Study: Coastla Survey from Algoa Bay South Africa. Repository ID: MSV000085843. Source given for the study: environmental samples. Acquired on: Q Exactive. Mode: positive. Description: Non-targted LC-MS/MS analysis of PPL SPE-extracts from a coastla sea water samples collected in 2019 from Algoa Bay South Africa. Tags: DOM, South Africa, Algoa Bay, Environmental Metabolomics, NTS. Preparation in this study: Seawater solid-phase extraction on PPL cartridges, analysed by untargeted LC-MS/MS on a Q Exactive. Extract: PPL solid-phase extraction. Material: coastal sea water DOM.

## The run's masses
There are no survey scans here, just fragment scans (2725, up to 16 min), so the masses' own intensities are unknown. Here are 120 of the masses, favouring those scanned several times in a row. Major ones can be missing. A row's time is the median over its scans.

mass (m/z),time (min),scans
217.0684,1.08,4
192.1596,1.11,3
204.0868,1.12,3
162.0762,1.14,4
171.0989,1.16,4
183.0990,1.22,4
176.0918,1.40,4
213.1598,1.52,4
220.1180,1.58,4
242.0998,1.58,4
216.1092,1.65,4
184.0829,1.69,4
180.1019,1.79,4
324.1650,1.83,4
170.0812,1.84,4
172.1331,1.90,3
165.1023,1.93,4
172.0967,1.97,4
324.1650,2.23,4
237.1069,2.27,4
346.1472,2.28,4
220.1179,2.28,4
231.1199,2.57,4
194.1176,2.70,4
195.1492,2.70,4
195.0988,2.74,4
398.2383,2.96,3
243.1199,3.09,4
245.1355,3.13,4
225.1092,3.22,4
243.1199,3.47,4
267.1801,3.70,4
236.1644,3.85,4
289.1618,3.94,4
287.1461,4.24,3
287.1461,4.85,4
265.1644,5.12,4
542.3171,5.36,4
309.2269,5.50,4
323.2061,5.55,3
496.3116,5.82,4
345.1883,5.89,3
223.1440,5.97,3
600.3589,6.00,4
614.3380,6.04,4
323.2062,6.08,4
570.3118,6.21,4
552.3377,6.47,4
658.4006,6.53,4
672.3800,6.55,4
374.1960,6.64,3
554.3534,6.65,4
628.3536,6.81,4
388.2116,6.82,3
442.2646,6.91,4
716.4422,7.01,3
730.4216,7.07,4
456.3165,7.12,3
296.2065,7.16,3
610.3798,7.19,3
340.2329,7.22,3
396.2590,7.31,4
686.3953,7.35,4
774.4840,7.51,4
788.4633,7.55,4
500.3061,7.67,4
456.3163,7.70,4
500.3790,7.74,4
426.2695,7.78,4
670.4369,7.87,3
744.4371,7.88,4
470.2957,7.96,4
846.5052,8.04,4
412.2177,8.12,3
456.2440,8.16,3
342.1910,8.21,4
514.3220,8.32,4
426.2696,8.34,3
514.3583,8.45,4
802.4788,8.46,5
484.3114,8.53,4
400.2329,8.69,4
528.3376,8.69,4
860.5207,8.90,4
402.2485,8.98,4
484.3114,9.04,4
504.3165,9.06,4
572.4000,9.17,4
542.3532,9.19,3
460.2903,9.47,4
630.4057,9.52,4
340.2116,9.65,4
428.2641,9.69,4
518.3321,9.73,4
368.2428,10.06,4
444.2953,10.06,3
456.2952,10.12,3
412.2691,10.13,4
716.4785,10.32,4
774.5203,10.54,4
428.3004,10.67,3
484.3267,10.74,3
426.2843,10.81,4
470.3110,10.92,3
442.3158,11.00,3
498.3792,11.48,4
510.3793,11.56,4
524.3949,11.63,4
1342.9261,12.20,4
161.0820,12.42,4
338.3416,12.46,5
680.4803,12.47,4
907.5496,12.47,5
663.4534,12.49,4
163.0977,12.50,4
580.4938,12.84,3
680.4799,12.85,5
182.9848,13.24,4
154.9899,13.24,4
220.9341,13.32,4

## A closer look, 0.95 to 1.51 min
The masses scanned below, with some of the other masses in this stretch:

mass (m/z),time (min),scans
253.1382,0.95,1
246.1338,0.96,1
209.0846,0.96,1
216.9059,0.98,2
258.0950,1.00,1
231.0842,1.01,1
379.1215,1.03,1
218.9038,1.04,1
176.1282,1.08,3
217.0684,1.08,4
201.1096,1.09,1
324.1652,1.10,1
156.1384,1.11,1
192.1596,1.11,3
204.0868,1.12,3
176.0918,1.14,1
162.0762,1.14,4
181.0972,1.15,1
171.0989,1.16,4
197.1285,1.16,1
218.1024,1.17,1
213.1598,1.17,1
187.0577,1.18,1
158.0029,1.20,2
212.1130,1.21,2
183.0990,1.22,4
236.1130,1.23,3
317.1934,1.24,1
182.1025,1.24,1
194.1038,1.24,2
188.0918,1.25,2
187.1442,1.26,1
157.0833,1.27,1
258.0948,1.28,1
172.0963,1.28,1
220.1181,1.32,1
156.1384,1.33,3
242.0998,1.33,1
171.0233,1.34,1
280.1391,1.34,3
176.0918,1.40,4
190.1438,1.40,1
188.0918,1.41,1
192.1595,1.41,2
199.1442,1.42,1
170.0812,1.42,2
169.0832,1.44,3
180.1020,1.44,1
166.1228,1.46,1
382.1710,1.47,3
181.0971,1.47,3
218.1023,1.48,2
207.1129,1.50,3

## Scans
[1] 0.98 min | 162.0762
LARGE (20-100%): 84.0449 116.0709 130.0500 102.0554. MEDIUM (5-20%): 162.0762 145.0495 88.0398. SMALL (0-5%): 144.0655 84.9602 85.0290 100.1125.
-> Likely formula C6H11NO4 ([M+H]+, ion C6H12NO4+).
Peak formulas, by exact mass:
- m/z 162.0762 C6H12NO4+ precursor
- m/z 145.0495 C6H9O4+ (loss of NH3)
- m/z 130.0500 C5H8NO3+ (loss of CH4O)
- m/z 116.0709 C5H10NO2+ (loss of CH2O2)
- m/z 102.0554 C4H8NO2+ (loss of C2H4O2)
- m/z 88.0398 C3H6NO2+ (loss of C3H6O2)
- m/z 84.0449 C4H6NO+ (loss of C2H6O3)

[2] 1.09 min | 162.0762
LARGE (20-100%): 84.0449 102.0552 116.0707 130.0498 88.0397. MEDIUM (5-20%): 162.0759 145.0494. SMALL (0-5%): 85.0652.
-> Likely formula C6H11NO4 ([M+H]+, ion C6H12NO4+).
Peak formulas, by exact mass:
- m/z 162.0759 C6H12NO4+ precursor
- m/z 145.0494 C6H9O4+ (loss of NH3)
- m/z 130.0498 C5H8NO3+ (loss of CH4O)
- m/z 116.0707 C5H10NO2+ (loss of CH2O2)
- m/z 102.0552 C4H8NO2+ (loss of C2H4O2)
- m/z 88.0397 C3H6NO2+ (loss of C3H6O2)
- m/z 84.0449 C4H6NO+ (loss of C2H6O3)

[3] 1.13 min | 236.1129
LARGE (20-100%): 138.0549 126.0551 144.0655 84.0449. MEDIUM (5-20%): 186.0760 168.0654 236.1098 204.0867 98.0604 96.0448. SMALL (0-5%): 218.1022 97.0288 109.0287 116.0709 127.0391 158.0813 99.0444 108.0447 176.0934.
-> Likely Methyl 2-acetamido-2-deoxy-glucopyranoside, COC1OC(CO)C(O)C(O)C1NC(C)=O or a close isomer (C9H17NO6, [M+H]+). Likely class: Organooxygen compounds.
Peak formulas, by exact mass:
- m/z 218.1022 C9H16NO5+ (loss of H2O)
- m/z 204.0867 C8H14NO5+ (loss of CH4O)
- m/z 186.0760 C8H12NO4+
- m/z 168.0654 C8H10NO3+
- m/z 144.0655 C6H10NO3+ (loss of C3H8O3)
- m/z 138.0549 C7H8NO2+
- m/z 126.0551 C6H8NO2+
- m/z 98.0604 C5H8NO+
- m/z 96.0448 C5H6NO+
- m/z 84.0449 C4H6NO+

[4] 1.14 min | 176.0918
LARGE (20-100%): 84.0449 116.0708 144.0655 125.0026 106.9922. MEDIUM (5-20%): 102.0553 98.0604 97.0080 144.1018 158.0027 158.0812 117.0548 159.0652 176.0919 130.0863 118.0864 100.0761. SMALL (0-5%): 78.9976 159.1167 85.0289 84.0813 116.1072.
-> Likely formula C7H13NO4 ([M+H]+, ion C7H14NO4+). Likely class: Carboxylic acids and derivatives.
Peak formulas, by exact mass:
- m/z 176.0919 C7H14NO4+ precursor
- m/z 159.0652 C7H11O4+ (loss of NH3)
- m/z 158.0812 C7H12NO3+ (loss of H2O)
- m/z 144.0655 C6H10NO3+ (loss of CH4O)
- m/z 130.0863 C6H12NO2+ (loss of CH2O2)
- m/z 118.0864 C5H12NO2+ (loss of C2H2O2)
- m/z 117.0548 C5H9O3+ (loss of C2H5NO)
- m/z 116.0708 C5H10NO2+ (loss of C2H4O2)
- m/z 102.0553 C4H8NO2+ (loss of C3H6O2)
- m/z 100.0761 C5H10NO+ (loss of C2H4O3)
- m/z 98.0604 C5H8NO+ (loss of C2H6O3)
- m/z 84.0449 C4H6NO+ (loss of C3H8O3)

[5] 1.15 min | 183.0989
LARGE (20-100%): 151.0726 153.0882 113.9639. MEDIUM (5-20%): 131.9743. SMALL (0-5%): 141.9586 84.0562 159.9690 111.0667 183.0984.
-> Best ion formula, uncertain: C6H11N6O+. Another ion of the same compound would help confirm this.
Peak formulas, by exact mass:
- m/z 183.0984 C6H11N6O+ precursor
- m/z 84.0562 C3H6N3+ (loss of C3H5N3O)

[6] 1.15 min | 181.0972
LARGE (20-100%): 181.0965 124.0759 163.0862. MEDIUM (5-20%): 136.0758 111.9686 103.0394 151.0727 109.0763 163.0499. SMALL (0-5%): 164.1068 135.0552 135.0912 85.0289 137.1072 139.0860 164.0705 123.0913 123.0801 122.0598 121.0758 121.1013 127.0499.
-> Composition C9H13N2O2+; not identified further.
Peak formulas, by exact mass:
- m/z 181.0965 C9H13N2O2+ precursor
- m/z 164.0705 C9H10NO2+ (loss of NH3)
- m/z 163.0862 C9H11N2O+ (loss of H2O)
- m/z 139.0860 C7H11N2O+ (loss of C2H2O)
- m/z 137.1072 C8H13N2+ (loss of CO2)
- m/z 136.0758 C8H10NO+ (loss of CH3NO)
- m/z 135.0912 C8H11N2+ (loss of CH2O2)
- m/z 135.0552 C7H7N2O+ (loss of C2H6O)
- m/z 127.0499 C5H7N2O2+ (loss of C4H6)
- m/z 124.0759 C7H10NO+ (loss of C2H3NO)
- m/z 123.0913 C7H11N2+ (loss of C2H2O2)
- m/z 123.0801 C8H11O+ (loss of CH2N2O)
- m/z 122.0598 C7H8NO+ (loss of C2H5NO)
- m/z 121.0758 C7H9N2+ (loss of C2H4O2)
- m/z 109.0763 C6H9N2+ (loss of C3H4O2)
- m/z 85.0289 C4H5O2+ (loss of C5H8N2)

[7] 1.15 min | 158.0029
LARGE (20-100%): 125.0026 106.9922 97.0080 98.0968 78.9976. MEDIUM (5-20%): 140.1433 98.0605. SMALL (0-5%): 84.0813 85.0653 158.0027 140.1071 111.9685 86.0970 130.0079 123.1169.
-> No confident formula. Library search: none.

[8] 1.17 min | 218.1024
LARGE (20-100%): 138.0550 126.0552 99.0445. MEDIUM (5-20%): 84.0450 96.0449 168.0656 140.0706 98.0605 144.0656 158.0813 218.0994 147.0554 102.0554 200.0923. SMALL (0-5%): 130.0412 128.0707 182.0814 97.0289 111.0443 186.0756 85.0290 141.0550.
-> Appears at about the same time as scan 3, and together they fit one molecule, C9H17NO6, as [M+H]+ there and [M+H-H2O]+ here. That would make the ion C9H16NO5+.
Peak formulas, by exact mass:
- m/z 200.0923 C9H14NO4+ (loss of H2O)
- m/z 182.0814 C9H12NO3+ (loss of 2 H2O)
- m/z 168.0656 C8H10NO3+
- m/z 158.0813 C7H12NO3+ (loss of C2H4O2)
- m/z 144.0656 C6H10NO3+ (loss of C3H6O2)
- m/z 140.0706 C7H10NO2+ (loss of C2H6O3)
- m/z 138.0550 C7H8NO2+
- m/z 128.0707 C6H10NO2+ (loss of C3H6O3)
- m/z 126.0552 C6H8NO2+ (loss of C3H8O3)
- m/z 102.0554 C4H8NO2+
- m/z 99.0445 C5H7O2+
- m/z 98.0605 C5H8NO+
- m/z 97.0289 C5H5O2+
- m/z 96.0449 C5H6NO+
- m/z 84.0450 C4H6NO+

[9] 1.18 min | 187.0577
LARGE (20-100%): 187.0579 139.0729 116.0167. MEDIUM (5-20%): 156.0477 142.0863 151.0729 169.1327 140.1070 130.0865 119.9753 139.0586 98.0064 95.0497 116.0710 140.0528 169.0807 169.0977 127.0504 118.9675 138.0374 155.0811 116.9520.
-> By mass alone: 127.0504 C5H7N2O2+. No confident formula. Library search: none.

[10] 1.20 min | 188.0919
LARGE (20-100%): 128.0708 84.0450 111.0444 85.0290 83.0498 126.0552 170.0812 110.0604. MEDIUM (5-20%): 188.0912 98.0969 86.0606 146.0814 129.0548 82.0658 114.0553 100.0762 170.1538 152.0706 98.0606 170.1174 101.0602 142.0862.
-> Composition C8H14NO4+; not identified further. Likely class: Organooxygen compounds.
Peak formulas, by exact mass:
- m/z 188.0912 C8H14NO4+ precursor
- m/z 170.0812 C8H12NO3+ (loss of H2O)
- m/z 152.0706 C8H10NO2+ (loss of 2 H2O)
- m/z 146.0814 C6H12NO3+ (loss of C2H2O)
- m/z 142.0862 C7H12NO2+ (loss of CH2O2)
- m/z 129.0548 C6H9O3+ (loss of C2H5NO)
- m/z 128.0708 C6H10NO2+ (loss of C2H4O2)
- m/z 126.0552 C6H8NO2+ (loss of C2H6O2)
- m/z 114.0553 C5H8NO2+ (loss of C3H6O2)
- m/z 111.0444 C6H7O2+ (loss of C2H7NO2)
- m/z 110.0604 C6H8NO+ (loss of C2H6O3)
- m/z 101.0602 C5H9O2+ (loss of C3H5NO2)
- m/z 100.0762 C5H10NO+ (loss of C3H4O3)
- m/z 98.0969 C6H12N+ (loss of C2H2O4)
- m/z 98.0606 C5H8NO+ (loss of C3H6O3)
- m/z 86.0606 C4H8NO+
- m/z 85.0290 C4H5O2+
- m/z 84.0450 C4H6NO+
- m/z 83.0498 C5H7O+
- m/z 82.0658 C5H8N+

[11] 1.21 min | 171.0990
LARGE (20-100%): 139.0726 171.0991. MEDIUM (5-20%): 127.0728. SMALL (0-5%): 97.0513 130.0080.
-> Likely formula C5H10N6O ([M+H]+, ion C5H11N6O+). Likely class: Triazines.
Ranked candidates for C5H10N6O [M+H]+:
- 46% 2-N-(methoxymethyl)-1,3,5-triazine-2,4,6-triamine, COCNc1nc(N)nc(N)n1
- 54% none of these

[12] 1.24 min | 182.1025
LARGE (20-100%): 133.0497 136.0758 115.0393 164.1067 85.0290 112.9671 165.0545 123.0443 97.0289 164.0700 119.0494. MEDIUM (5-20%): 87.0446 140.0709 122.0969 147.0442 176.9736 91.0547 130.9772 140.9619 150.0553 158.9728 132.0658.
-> Likely formula C6H12O5 ([M+NH4]+, ion C6H16NO5+).

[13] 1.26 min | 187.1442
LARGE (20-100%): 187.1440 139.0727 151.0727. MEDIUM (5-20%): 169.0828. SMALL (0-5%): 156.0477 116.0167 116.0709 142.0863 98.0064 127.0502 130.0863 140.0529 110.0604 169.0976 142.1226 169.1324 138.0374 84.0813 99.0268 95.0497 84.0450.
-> Best ion formula, uncertain: C9H19N2O2+. This scan alone may not settle the call.

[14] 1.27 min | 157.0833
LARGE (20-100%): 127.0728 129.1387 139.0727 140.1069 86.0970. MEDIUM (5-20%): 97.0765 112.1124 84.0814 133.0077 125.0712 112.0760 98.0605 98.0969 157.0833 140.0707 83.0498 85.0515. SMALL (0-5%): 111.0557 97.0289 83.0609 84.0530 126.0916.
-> Best ion formula, uncertain: C4H9N6O+.

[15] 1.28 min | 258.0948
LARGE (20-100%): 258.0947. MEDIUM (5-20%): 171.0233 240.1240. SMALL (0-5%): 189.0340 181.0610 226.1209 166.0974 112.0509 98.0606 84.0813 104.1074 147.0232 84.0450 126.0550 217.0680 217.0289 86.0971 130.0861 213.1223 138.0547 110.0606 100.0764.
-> Comes out with scan 3, and together they fit one molecule, C9H17NO6, as [M+H]+ there and [M+Na]+ here. That would make the ion C9H17NNaO6+.

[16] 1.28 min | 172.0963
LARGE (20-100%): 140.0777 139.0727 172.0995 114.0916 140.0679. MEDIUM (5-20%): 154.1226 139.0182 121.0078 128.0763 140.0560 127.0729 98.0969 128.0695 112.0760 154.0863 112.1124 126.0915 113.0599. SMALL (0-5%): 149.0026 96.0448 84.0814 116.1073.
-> Composition C8H14NO3+; not identified further. This scan alone may not settle the call.

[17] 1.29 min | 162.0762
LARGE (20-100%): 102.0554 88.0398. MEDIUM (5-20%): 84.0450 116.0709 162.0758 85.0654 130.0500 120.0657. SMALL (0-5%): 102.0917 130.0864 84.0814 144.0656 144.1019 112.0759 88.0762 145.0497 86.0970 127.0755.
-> Likely formula C6H11NO4 ([M+H]+, ion C6H12NO4+).
Peak formulas, by exact mass:
- m/z 162.0758 C6H12NO4+ precursor
- m/z 130.0500 C5H8NO3+ (loss of CH4O)
- m/z 120.0657 C4H10NO3+ (loss of C2H2O)
- m/z 116.0709 C5H10NO2+ (loss of CH2O2)
- m/z 102.0554 C4H8NO2+ (loss of C2H4O2)
- m/z 88.0398 C3H6NO2+ (loss of C3H6O2)
- m/z 85.0654 C5H9O+ (loss of CH3NO3)
- m/z 84.0814 C5H10N+ (loss of CH2O4)
- m/z 84.0450 C4H6NO+ (loss of C2H6O3)

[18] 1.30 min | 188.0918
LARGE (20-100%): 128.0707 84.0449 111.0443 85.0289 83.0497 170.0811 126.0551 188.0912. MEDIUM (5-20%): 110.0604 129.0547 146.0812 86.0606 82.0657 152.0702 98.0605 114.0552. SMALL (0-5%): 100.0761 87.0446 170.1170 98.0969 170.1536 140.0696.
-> Composition C8H14NO4+; not identified further. Likely class: Organooxygen compounds. May be an in-source fragment.
Peak formulas, by exact mass:
- m/z 188.0912 C8H14NO4+ precursor
- m/z 170.0811 C8H12NO3+ (loss of H2O)
- m/z 152.0702 C8H10NO2+ (loss of 2 H2O)
- m/z 146.0812 C6H12NO3+ (loss of C2H2O)
- m/z 129.0547 C6H9O3+ (loss of C2H5NO)
- m/z 128.0707 C6H10NO2+ (loss of C2H4O2)
- m/z 126.0551 C6H8NO2+ (loss of C2H6O2)
- m/z 114.0552 C5H8NO2+ (loss of C3H6O2)
- m/z 111.0443 C6H7O2+ (loss of C2H7NO2)
- m/z 110.0604 C6H8NO+ (loss of C2H6O3)
- m/z 100.0761 C5H10NO+ (loss of C3H4O3)
- m/z 98.0605 C5H8NO+ (loss of C3H6O3)
- m/z 87.0446 C4H7O2+
- m/z 86.0606 C4H8NO+
- m/z 85.0289 C4H5O2+
- m/z 84.0449 C4H6NO+
- m/z 83.0497 C5H7O+
- m/z 82.0657 C5H8N+

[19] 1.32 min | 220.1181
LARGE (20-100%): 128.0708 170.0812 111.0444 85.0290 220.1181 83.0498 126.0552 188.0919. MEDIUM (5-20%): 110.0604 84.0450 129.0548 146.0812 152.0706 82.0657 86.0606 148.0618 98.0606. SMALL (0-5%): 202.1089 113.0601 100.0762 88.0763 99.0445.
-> Likely formula C9H17NO5 ([M+H]+, ion C9H18NO5+). Likely class: Organooxygen compounds.
Peak formulas, by exact mass:
- m/z 220.1181 C9H18NO5+ precursor
- m/z 188.0919 C8H14NO4+ (loss of CH4O)
- m/z 170.0812 C8H12NO3+
- m/z 152.0706 C8H10NO2+
- m/z 146.0812 C6H12NO3+ (loss of C3H6O2)
- m/z 129.0548 C6H9O3+ (loss of C3H9NO2)
- m/z 128.0708 C6H10NO2+ (loss of C3H8O3)
- m/z 126.0552 C6H8NO2+
- m/z 113.0601 C6H9O2+
- m/z 111.0444 C6H7O2+
- m/z 110.0604 C6H8NO+
- m/z 98.0606 C5H8NO+
- m/z 86.0606 C4H8NO+
- m/z 85.0290 C4H5O2+
- m/z 84.0450 C4H6NO+
- m/z 83.0498 C5H7O+
- m/z 82.0657 C5H8N+

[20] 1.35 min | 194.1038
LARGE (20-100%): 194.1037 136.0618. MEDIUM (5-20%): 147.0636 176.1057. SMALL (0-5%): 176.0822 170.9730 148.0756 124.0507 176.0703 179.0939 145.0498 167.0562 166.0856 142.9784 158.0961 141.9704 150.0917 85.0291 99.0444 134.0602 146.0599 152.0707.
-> Likely formula C8H11N5O ([M+H]+, ion C8H12N5O+). This scan alone may not settle the call.
Peak formulas, by exact mass:
- m/z 194.1037 C8H12N5O+ precursor
- m/z 136.0618 C5H6N5+ (loss of C3H6O)
- m/z 124.0507 C5H6N3O+ (loss of C3H6N2)
Ranked candidates for C8H11N5O [M+H]+:
- 10% CC(O)Cn1cnc2c(N)ncnc21
- 90% none of these

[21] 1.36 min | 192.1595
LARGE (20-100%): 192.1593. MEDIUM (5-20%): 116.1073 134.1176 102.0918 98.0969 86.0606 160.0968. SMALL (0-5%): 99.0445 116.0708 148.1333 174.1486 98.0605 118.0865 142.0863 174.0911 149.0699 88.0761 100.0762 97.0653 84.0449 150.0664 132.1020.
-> Likely formula C9H21NO3 ([M+H]+, ion C9H22NO3+).
Peak formulas, by exact mass:
- m/z 192.1593 C9H22NO3+ precursor
- m/z 174.1486 C9H20NO2+ (loss of H2O)
- m/z 148.1333 C7H18NO2+ (loss of C2H4O)
- m/z 134.1176 C6H16NO2+ (loss of C3H6O)
- m/z 132.1020 C6H14NO2+ (loss of C3H8O)
- m/z 118.0865 C5H12NO2+ (loss of C4H10O)
- m/z 116.1073 C6H14NO+ (loss of C3H8O2)
- m/z 102.0918 C5H12NO+ (loss of C4H10O2)
- m/z 100.0762 C5H10NO+
- m/z 99.0445 C5H7O2+
- m/z 98.0969 C6H12N+
- m/z 98.0605 C5H8NO+
- m/z 97.0653 C6H9O+
- m/z 88.0761 C4H10NO+
- m/z 86.0606 C4H8NO+
- m/z 84.0449 C4H6NO+

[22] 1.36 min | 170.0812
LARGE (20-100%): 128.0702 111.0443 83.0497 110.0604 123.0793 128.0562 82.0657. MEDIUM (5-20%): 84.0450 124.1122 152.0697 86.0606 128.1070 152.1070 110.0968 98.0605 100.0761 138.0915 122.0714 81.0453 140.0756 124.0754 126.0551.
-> Composition C8H12NO3+; not identified further. May be an in-source fragment.
Peak formulas, by exact mass:
- m/z 152.0697 C8H10NO2+ (loss of H2O)
- m/z 128.0702 C6H10NO2+ (loss of C2H2O)
- m/z 126.0551 C6H8NO2+ (loss of C2H4O)
- m/z 124.0754 C7H10NO+ (loss of CH2O2)
- m/z 111.0443 C6H7O2+ (loss of C2H5NO)
- m/z 110.0604 C6H8NO+ (loss of C2H4O2)
- m/z 100.0761 C5H10NO+ (loss of C3H2O2)
- m/z 98.0605 C5H8NO+ (loss of C3H4O2)
- m/z 86.0606 C4H8NO+ (loss of C4H4O2)
- m/z 84.0450 C4H6NO+ (loss of C4H6O2)
- m/z 83.0497 C5H7O+ (loss of C3H5NO2)
- m/z 82.0657 C5H8N+ (loss of C3H4O3)

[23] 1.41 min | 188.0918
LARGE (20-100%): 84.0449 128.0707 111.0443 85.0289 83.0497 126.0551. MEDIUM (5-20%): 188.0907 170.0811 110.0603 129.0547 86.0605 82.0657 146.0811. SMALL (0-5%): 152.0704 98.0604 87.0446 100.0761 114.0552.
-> Composition C8H14NO4+; not identified further. Likely class: Organooxygen compounds. May be an in-source fragment.
Peak formulas, by exact mass:
- m/z 188.0907 C8H14NO4+ precursor
- m/z 170.0811 C8H12NO3+ (loss of H2O)
- m/z 152.0704 C8H10NO2+ (loss of 2 H2O)
- m/z 146.0811 C6H12NO3+ (loss of C2H2O)
- m/z 129.0547 C6H9O3+ (loss of C2H5NO)
- m/z 128.0707 C6H10NO2+ (loss of C2H4O2)
- m/z 126.0551 C6H8NO2+ (loss of C2H6O2)
- m/z 111.0443 C6H7O2+ (loss of C2H7NO2)
- m/z 110.0603 C6H8NO+ (loss of C2H6O3)
- m/z 98.0604 C5H8NO+ (loss of C3H6O3)
- m/z 87.0446 C4H7O2+
- m/z 86.0605 C4H8NO+
- m/z 85.0289 C4H5O2+
- m/z 84.0449 C4H6NO+
- m/z 83.0497 C5H7O+
- m/z 82.0657 C5H8N+

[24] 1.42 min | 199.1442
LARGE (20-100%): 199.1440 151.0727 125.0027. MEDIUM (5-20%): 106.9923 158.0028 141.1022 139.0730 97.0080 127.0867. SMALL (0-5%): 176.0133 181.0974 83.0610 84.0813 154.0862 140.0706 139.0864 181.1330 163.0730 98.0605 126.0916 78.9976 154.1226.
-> Best ion formula, uncertain: C10H19N2O2+.

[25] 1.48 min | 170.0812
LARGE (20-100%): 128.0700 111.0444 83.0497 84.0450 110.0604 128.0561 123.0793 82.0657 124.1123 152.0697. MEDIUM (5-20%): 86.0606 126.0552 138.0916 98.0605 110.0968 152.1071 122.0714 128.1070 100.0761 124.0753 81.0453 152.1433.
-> Composition C8H12NO3+; not identified further. May be an in-source fragment.
Peak formulas, by exact mass:
- m/z 152.0697 C8H10NO2+ (loss of H2O)
- m/z 128.0700 C6H10NO2+ (loss of C2H2O)
- m/z 126.0552 C6H8NO2+ (loss of C2H4O)
- m/z 124.0753 C7H10NO+ (loss of CH2O2)
- m/z 111.0444 C6H7O2+ (loss of C2H5NO)
- m/z 110.0604 C6H8NO+ (loss of C2H4O2)
- m/z 100.0761 C5H10NO+ (loss of C3H2O2)
- m/z 98.0605 C5H8NO+ (loss of C3H4O2)
- m/z 86.0606 C4H8NO+ (loss of C4H4O2)
- m/z 84.0450 C4H6NO+ (loss of C4H6O2)
- m/z 83.0497 C5H7O+ (loss of C3H5NO2)
- m/z 82.0657 C5H8N+ (loss of C3H4O3)

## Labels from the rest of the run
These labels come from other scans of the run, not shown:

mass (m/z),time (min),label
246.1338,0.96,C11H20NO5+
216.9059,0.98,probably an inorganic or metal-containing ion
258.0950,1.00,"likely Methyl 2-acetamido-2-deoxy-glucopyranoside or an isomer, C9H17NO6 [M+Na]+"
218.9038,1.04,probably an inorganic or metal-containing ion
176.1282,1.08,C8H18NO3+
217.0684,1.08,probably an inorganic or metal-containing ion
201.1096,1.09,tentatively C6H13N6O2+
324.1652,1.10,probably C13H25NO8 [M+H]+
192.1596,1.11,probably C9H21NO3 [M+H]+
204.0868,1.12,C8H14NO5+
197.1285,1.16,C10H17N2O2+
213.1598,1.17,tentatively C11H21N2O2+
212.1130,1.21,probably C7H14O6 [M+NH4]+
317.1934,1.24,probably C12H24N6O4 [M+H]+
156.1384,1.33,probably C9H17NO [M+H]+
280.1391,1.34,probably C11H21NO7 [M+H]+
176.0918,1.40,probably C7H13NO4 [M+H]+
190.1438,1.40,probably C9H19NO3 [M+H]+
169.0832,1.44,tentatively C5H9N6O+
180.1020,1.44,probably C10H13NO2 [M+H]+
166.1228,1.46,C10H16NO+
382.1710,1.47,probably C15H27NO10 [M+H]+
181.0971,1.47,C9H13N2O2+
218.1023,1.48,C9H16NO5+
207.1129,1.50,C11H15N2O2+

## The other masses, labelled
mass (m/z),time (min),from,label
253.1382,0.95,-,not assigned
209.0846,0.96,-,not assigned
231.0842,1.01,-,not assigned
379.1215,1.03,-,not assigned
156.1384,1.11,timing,probably [M+H-2H2O]+ of the molecule that gives 192.1596 (C9H21NO3)
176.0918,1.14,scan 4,probably C7H13NO4 [M+H]+
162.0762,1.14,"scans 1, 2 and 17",probably C6H11NO4 [M+H]+
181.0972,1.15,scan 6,C9H13N2O2+
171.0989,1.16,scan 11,probably C5H10N6O [M+H]+
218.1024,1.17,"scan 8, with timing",probably [M+H-H2O]+ of the molecule that gives 236.1130 (likely Methyl 2-acetamido-2-deoxy-glucopyranoside or an isomer)
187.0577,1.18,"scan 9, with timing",probably [M+Na]+ of the molecule that gives 182.1025 (C6H12O5)
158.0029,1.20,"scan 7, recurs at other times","not assigned (perhaps background, or a peak's tail)"
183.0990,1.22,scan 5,tentatively C6H11N6O+
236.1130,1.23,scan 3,"likely Methyl 2-acetamido-2-deoxy-glucopyranoside or an isomer, C9H17NO6 [M+H]+"
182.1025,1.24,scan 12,probably C6H12O5 [M+NH4]+
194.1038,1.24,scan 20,probably C8H11N5O [M+H]+
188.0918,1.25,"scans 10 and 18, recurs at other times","C8H14NO4+ (perhaps background, or a peak's tail)"
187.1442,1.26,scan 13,tentatively C9H19N2O2+
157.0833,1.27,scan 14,tentatively C4H9N6O+
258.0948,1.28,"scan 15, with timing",probably [M+Na]+ of the molecule that gives 236.1130 (likely Methyl 2-acetamido-2-deoxy-glucopyranoside or an isomer)
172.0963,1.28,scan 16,probably C8H14NO3+
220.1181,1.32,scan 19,probably C9H17NO5 [M+H]+
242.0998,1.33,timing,probably [M+Na]+ of the molecule that gives 220.1181 (C9H17NO5)
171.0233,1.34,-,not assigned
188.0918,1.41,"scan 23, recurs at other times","C8H14NO4+ (perhaps background, or a peak's tail)"
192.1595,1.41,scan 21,probably C9H21NO3 [M+H]+
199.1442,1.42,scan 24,tentatively C10H19N2O2+
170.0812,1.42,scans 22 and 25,C8H12NO3+

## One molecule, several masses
- At 1.11 min, 2 masses probably come from one molecule, C9H21NO3: 192.1596 [M+H]+ and 156.1384 [M+H-2H2O]+.
- At 1.23 min, 3 masses probably come from one molecule, likely Methyl 2-acetamido-2-deoxy-glucopyranoside or an isomer (C9H17NO6): 236.1130 [M+H]+, 258.0948 [M+Na]+ and 218.1024 [M+H-H2O]+.
- At 1.24 min, 2 masses probably come from one molecule, C6H12O5: 182.1025 [M+NH4]+ and 187.0577 [M+Na]+.
- At 1.32 min, 2 masses probably come from one molecule, C9H17NO5: 220.1181 [M+H]+ and 242.0998 [M+Na]+.